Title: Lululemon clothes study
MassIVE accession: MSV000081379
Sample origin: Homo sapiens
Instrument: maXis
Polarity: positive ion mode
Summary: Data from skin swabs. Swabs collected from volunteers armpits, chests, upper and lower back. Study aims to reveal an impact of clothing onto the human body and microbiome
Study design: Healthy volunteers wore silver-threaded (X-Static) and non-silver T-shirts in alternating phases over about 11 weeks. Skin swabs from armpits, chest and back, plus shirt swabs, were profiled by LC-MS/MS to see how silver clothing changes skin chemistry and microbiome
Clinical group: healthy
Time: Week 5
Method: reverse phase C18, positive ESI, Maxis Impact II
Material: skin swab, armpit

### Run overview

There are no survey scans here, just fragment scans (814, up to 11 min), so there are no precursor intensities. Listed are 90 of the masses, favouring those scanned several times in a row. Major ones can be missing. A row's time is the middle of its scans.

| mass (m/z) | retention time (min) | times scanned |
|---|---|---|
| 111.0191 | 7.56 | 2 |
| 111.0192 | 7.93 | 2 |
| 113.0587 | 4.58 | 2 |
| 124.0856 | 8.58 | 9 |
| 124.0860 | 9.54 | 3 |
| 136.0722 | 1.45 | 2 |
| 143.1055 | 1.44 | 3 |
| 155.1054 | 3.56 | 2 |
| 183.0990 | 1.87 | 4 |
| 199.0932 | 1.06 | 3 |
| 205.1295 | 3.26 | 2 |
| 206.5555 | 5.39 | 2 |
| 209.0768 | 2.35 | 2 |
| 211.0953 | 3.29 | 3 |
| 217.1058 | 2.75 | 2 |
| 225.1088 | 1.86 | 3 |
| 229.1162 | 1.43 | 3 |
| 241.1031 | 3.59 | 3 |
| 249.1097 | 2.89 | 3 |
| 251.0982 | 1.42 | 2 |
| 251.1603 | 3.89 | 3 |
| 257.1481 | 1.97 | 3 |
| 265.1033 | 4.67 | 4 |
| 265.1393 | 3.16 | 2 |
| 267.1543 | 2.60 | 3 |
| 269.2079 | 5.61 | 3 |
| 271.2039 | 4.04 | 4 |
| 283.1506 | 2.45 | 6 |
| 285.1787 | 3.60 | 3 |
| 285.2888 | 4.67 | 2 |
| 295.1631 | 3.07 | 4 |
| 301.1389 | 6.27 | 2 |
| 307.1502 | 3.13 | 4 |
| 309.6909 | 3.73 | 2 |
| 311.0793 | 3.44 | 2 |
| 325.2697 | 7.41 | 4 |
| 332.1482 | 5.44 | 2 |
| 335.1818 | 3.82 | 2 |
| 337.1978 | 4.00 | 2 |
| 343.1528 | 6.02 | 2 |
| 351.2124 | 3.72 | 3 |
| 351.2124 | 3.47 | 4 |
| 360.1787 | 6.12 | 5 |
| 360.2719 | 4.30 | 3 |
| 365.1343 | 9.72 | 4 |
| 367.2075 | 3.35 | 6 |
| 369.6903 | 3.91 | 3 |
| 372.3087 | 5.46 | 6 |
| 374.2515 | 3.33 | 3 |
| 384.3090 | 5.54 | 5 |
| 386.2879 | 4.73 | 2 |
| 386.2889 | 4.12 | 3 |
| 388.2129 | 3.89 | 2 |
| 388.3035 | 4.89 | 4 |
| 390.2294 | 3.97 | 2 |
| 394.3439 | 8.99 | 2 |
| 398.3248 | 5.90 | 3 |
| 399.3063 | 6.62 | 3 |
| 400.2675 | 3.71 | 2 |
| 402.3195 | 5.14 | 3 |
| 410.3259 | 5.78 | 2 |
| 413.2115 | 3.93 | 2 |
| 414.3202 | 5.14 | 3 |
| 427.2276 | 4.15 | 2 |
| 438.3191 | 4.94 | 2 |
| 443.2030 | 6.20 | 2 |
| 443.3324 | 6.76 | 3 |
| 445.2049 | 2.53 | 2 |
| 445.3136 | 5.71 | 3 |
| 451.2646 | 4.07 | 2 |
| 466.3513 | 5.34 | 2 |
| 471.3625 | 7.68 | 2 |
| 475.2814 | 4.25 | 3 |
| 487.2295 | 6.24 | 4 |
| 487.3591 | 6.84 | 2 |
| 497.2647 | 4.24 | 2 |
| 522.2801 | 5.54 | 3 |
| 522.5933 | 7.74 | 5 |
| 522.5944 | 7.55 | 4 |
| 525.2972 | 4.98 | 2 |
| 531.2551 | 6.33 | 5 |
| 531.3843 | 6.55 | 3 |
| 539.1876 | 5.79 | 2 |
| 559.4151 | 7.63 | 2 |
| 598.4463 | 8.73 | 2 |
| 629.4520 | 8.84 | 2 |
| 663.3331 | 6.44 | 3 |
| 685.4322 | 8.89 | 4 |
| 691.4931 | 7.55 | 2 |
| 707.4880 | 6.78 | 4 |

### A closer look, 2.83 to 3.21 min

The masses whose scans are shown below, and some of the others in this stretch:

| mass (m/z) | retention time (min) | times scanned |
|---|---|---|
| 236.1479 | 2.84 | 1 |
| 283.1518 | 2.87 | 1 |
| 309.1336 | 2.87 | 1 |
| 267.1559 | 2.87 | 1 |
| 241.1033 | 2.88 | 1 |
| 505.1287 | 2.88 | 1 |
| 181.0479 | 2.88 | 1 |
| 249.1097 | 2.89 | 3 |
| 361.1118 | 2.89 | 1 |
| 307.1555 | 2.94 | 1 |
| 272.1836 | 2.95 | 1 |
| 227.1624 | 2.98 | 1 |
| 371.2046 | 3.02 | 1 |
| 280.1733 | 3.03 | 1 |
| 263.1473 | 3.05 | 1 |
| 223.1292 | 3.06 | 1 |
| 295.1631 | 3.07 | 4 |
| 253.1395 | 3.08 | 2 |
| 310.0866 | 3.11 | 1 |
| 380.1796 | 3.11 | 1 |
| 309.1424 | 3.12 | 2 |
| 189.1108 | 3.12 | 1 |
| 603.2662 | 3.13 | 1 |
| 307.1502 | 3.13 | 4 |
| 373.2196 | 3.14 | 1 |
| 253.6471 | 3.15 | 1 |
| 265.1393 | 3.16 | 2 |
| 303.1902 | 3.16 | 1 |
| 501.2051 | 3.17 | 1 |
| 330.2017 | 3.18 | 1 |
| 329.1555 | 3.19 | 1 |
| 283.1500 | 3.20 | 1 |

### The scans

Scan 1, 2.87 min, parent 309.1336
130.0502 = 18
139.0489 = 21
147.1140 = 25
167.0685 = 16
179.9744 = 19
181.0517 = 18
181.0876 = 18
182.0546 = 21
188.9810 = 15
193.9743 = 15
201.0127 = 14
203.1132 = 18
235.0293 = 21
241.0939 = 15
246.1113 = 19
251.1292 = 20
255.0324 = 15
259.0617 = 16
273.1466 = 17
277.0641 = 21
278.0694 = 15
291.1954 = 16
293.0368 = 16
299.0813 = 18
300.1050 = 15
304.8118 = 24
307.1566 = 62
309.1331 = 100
Ion formula probably C16H21O6+. The call may need more than this one scan. Some main peaks are unassigned, so the spectrum may be mixed.

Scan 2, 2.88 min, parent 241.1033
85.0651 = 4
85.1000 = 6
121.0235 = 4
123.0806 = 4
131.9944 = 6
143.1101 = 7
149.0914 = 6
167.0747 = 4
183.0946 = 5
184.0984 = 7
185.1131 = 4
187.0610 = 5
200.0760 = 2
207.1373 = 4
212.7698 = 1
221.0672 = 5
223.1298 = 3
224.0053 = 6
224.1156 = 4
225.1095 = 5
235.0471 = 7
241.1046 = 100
Ion formula probably C10H18NaO5+. This ion alone may not settle the call.

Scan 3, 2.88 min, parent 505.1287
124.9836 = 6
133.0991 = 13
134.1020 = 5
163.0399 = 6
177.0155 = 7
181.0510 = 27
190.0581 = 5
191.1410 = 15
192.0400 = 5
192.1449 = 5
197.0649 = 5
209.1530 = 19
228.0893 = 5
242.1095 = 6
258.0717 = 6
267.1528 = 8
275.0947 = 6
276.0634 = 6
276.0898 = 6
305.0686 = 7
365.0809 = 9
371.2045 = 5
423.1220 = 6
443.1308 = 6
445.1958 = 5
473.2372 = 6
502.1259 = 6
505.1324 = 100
C22H26NaO12+; most likely C22H26O12 as [M+Na]+. No structure assigned. This ion alone may not settle the call. Estimated probability 0.77.
Fragment ions: 124.9836 C3H2NaO4+ | 163.0399 C9H7O3+ | 177.0155 C7H6NaO4+ | 181.0510 C9H9O4+ | 197.0649 C6H13O7+ | 365.0809 C15H18NaO9+ (loss of C7H8O3) | 423.1220 C18H24NaO10+ (loss of C4H2O2) | 443.1308 C21H24NaO9+ (loss of CH2O3) | 505.1324 C22H26NaO12+ precursor

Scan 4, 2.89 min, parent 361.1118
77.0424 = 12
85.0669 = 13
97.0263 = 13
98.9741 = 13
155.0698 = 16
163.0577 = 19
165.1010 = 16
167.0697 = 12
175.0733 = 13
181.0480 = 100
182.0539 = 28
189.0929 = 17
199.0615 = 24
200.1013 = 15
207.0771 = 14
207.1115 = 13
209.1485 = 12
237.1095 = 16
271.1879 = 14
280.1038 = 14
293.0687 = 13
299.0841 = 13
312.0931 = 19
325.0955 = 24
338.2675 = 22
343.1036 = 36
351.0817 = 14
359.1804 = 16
Ion formula probably C15H21O10+. A better scan would help confirm this. Some main peaks are unassigned, so the spectrum may be mixed.

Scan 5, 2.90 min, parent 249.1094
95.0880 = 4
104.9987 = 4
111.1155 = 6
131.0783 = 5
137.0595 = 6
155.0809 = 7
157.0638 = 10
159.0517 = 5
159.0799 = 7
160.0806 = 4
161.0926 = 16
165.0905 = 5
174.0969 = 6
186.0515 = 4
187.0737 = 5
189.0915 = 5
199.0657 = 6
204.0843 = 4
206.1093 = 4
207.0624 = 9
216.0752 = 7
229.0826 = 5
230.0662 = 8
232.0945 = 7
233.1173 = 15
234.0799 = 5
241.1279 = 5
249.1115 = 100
Ion formula probably C14H17O4+. A better scan would help confirm this.

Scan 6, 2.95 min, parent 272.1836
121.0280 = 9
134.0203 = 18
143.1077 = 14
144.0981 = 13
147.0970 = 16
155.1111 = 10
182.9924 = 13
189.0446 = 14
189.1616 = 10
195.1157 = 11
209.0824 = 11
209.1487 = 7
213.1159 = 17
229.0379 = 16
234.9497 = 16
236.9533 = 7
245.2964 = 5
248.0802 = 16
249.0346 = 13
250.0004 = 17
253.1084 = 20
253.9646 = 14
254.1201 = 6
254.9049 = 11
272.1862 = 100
Ion formula probably C14H26NO4+. A better scan would help confirm this. Some main peaks are unassigned, so the spectrum may be mixed.

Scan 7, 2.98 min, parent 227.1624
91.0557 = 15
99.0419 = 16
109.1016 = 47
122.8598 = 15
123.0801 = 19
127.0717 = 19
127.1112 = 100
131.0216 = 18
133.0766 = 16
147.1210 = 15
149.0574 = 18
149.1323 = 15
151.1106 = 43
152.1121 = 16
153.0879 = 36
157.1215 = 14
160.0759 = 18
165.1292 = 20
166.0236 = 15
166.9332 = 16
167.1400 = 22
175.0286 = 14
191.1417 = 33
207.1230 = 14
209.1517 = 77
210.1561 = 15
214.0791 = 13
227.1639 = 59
Ion formula probably C13H23O3+.

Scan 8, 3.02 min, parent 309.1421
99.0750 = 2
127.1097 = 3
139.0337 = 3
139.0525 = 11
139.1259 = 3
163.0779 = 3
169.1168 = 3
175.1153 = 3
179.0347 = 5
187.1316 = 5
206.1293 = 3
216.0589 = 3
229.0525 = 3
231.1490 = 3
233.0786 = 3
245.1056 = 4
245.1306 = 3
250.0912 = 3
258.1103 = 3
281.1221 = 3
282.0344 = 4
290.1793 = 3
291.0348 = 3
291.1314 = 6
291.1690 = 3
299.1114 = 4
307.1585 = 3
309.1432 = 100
Ion formula probably C15H21N2O5+. A better scan would help confirm this.

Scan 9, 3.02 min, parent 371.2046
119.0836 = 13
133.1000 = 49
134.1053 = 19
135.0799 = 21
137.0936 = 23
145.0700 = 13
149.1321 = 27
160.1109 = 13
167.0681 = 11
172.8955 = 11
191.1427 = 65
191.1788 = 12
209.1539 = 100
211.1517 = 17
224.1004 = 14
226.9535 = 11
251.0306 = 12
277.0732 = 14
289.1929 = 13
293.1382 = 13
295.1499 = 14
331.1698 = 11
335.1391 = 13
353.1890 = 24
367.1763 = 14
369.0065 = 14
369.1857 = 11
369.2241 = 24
Ion formula probably C19H31O7+.

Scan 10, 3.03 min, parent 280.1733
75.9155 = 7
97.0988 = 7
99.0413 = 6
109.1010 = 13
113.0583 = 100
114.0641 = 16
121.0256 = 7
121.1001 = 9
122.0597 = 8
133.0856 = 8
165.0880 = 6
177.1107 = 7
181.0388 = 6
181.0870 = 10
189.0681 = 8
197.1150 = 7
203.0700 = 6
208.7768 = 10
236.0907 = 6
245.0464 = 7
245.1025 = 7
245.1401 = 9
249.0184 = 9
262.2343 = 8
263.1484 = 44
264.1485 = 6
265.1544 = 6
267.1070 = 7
Ion formula probably C12H26NO6+. A better scan would help confirm this. Estimated probability 0.73.
Fragment ions: 109.1010 C8H13+ | 113.0583 C6H9O2+ | 121.1001 C9H13+ | 122.0597 C7H8NO+ | 133.0856 C6H13O3+ (loss of C6H13NO3) | 177.1107 C8H17O4+ (loss of C4H9NO2) | 181.0870 C10H13O3+ | 245.1401 C12H21O5+ (loss of H2O + NH3) | 263.1484 C12H23O6+ (loss of NH3)

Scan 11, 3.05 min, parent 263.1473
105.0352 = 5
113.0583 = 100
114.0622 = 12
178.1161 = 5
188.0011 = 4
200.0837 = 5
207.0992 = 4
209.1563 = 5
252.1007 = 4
Ion formula probably C12H23O6+. A better scan would help confirm this. Estimated probability 0.85.
Fragment ions: 105.0352 C7H5O+ | 113.0583 C6H9O2+ (loss of C6H14O4)

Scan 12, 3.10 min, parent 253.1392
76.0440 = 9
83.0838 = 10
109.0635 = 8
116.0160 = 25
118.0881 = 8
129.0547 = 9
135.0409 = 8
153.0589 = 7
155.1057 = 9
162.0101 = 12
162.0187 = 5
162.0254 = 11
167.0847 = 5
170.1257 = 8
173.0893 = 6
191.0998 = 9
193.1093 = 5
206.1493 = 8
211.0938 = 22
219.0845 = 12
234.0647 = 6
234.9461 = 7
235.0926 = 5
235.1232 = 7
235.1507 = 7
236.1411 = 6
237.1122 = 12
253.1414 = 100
Ion formula probably C12H22NaO4+. A better scan would help confirm this.

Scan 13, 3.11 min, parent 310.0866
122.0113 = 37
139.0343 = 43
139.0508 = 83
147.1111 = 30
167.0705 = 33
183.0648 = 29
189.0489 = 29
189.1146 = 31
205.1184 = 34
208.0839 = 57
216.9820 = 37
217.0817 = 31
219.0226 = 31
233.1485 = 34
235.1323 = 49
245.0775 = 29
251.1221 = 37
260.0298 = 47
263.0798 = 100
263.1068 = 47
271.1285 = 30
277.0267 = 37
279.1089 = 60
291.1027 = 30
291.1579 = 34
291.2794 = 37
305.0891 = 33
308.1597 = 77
Mass differences fit C3H9NO2 to 219.0226. By mass alone: 147.1111 C6H15N2O2+.

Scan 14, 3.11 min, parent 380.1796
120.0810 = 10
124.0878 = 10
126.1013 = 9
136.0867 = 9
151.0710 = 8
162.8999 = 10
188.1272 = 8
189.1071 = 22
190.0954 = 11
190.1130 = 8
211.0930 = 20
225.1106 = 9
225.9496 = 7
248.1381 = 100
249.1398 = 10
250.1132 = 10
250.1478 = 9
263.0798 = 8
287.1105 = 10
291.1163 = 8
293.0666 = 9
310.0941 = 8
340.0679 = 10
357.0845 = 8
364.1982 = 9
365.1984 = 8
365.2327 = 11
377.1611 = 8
Ion formula probably C18H26N3O6+. A better scan would help confirm this. Estimated probability 0.72.
Structure candidates for C18H25N3O6 [M+H]+, most likely first: CCCCCC(=O)Cc1cnc2ccn(C3OC(CO)C(O)C3O)c(=O)n12 0.33 | something else 0.67
Fragment ions: 120.0810 C8H10N+ | 124.0878 C6H10N3+ | 126.1013 C6H12N3+ | 136.0867 C7H10N3+ | 151.0710 C4H11N2O4+ | 188.1272 C9H18NO3+ (loss of C9H8N2O3) | 211.0930 C6H15N2O6+ (loss of C12H11N) | 248.1381 C13H18N3O2+ (loss of C5H8O4) | 263.0798 C16H11N2O2+ | 291.1163 C18H15N2O2+

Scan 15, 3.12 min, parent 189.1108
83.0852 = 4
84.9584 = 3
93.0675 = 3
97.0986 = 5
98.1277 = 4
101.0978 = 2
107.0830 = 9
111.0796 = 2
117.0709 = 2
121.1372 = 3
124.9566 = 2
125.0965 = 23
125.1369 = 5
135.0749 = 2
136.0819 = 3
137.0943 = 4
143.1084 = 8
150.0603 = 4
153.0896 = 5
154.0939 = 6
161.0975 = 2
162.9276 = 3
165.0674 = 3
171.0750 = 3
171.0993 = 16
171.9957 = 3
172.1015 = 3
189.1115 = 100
C9H17O4+; most likely C9H16O4 as [M+H]+. No structure assigned.

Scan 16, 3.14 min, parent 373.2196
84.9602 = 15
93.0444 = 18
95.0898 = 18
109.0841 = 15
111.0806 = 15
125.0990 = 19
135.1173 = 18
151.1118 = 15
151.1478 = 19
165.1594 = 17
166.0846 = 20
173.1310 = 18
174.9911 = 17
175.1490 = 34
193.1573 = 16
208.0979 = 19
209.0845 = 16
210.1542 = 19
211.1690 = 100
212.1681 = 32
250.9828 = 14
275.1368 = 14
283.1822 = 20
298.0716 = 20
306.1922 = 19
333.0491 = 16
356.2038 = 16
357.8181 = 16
Composition C19H33O7+; not identified further. A better scan would help confirm this. Some main peaks are unassigned, so the spectrum may be mixed.

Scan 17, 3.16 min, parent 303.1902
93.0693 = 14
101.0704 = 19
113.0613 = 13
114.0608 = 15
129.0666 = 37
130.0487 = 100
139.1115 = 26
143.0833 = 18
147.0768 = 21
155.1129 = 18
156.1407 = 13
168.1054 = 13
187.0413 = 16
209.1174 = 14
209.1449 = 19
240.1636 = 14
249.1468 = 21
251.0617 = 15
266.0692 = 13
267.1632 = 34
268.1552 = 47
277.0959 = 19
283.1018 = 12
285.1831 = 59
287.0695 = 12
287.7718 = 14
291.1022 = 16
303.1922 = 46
C14H27N2O5+; most likely C14H26N2O5 as [M+H]+. No structure assigned. Estimated probability 0.80.
Structure candidates for C14H26N2O5 [M+H]+, most likely first: 3-hydroxynonanoyl glutamine, CCCCCCC(O)CC(=O)NC(CCC(N)=O)C(=O)O (in silico) 0.11 | something else 0.89
Fragment ions: 93.0693 C7H9+ | 101.0704 C4H9N2O+ | 113.0613 C6H9O2+ (loss of C8H18N2O3) | 129.0666 C5H9N2O2+ (loss of C9H18O3) | 130.0487 C5H8NO3+ (loss of C9H19NO2) | 139.1115 C9H15O+ (loss of C5H12N2O4) | 143.0833 C6H11N2O2+ (loss of C8H16O3) | 147.0768 C5H11N2O3+ (loss of C9H16O2) | 209.1174 C12H17O3+ | 249.1468 C10H21N2O5+ (loss of C4H6) | 268.1552 C14H22NO4+ (loss of H2O + NH3) | 285.1831 C14H25N2O4+ (loss of H2O) | 303.1922 C14H27N2O5+ precursor

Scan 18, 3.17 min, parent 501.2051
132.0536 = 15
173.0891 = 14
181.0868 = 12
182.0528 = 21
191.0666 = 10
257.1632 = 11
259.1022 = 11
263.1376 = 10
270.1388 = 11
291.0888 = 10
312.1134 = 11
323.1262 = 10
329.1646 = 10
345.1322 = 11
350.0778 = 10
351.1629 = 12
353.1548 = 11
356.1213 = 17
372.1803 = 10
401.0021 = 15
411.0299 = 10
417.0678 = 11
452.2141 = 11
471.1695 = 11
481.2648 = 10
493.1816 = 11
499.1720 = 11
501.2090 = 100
Ion formula probably C25H34NaO9+. This ion alone may not settle the call.

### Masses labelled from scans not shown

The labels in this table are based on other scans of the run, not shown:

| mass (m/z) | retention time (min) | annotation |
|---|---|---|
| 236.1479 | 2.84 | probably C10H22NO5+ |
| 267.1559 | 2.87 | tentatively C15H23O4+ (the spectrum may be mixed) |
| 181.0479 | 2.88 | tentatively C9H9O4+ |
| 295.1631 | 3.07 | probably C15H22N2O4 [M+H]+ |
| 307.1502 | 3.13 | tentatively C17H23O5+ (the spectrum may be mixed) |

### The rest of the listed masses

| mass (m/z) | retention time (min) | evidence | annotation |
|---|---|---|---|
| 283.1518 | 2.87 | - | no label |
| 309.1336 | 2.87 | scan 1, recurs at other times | tentatively C16H21O6+ (the spectrum may be mixed) (perhaps background, or a peak's tail) |
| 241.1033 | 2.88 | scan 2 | tentatively C10H18NaO5+ |
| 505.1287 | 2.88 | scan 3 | probably C22H26O12 [M+Na]+ |
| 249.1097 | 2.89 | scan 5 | tentatively C14H17O4+ |
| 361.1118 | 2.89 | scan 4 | tentatively C15H21O10+ (the spectrum may be mixed) |
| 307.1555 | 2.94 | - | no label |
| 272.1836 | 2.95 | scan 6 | tentatively C14H26NO4+ (the spectrum may be mixed) |
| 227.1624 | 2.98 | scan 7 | tentatively C13H23O3+ |
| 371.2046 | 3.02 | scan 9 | tentatively C19H31O7+ |
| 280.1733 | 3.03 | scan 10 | tentatively C12H26NO6+ |
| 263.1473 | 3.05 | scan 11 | tentatively C12H23O6+ |
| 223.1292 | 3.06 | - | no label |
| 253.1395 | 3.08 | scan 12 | tentatively C12H22NaO4+ |
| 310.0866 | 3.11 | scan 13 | no label |
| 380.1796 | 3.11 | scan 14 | tentatively C18H26N3O6+ |
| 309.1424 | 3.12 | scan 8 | tentatively C15H21N2O5+ |
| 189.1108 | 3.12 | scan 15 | probably C9H16O4 [M+H]+ |
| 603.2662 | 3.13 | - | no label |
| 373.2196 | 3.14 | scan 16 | probably C19H33O7+ (the spectrum may be mixed) |
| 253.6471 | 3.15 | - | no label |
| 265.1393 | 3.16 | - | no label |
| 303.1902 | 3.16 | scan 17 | probably C14H26N2O5 [M+H]+ |
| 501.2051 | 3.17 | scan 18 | tentatively C25H34NaO9+ |
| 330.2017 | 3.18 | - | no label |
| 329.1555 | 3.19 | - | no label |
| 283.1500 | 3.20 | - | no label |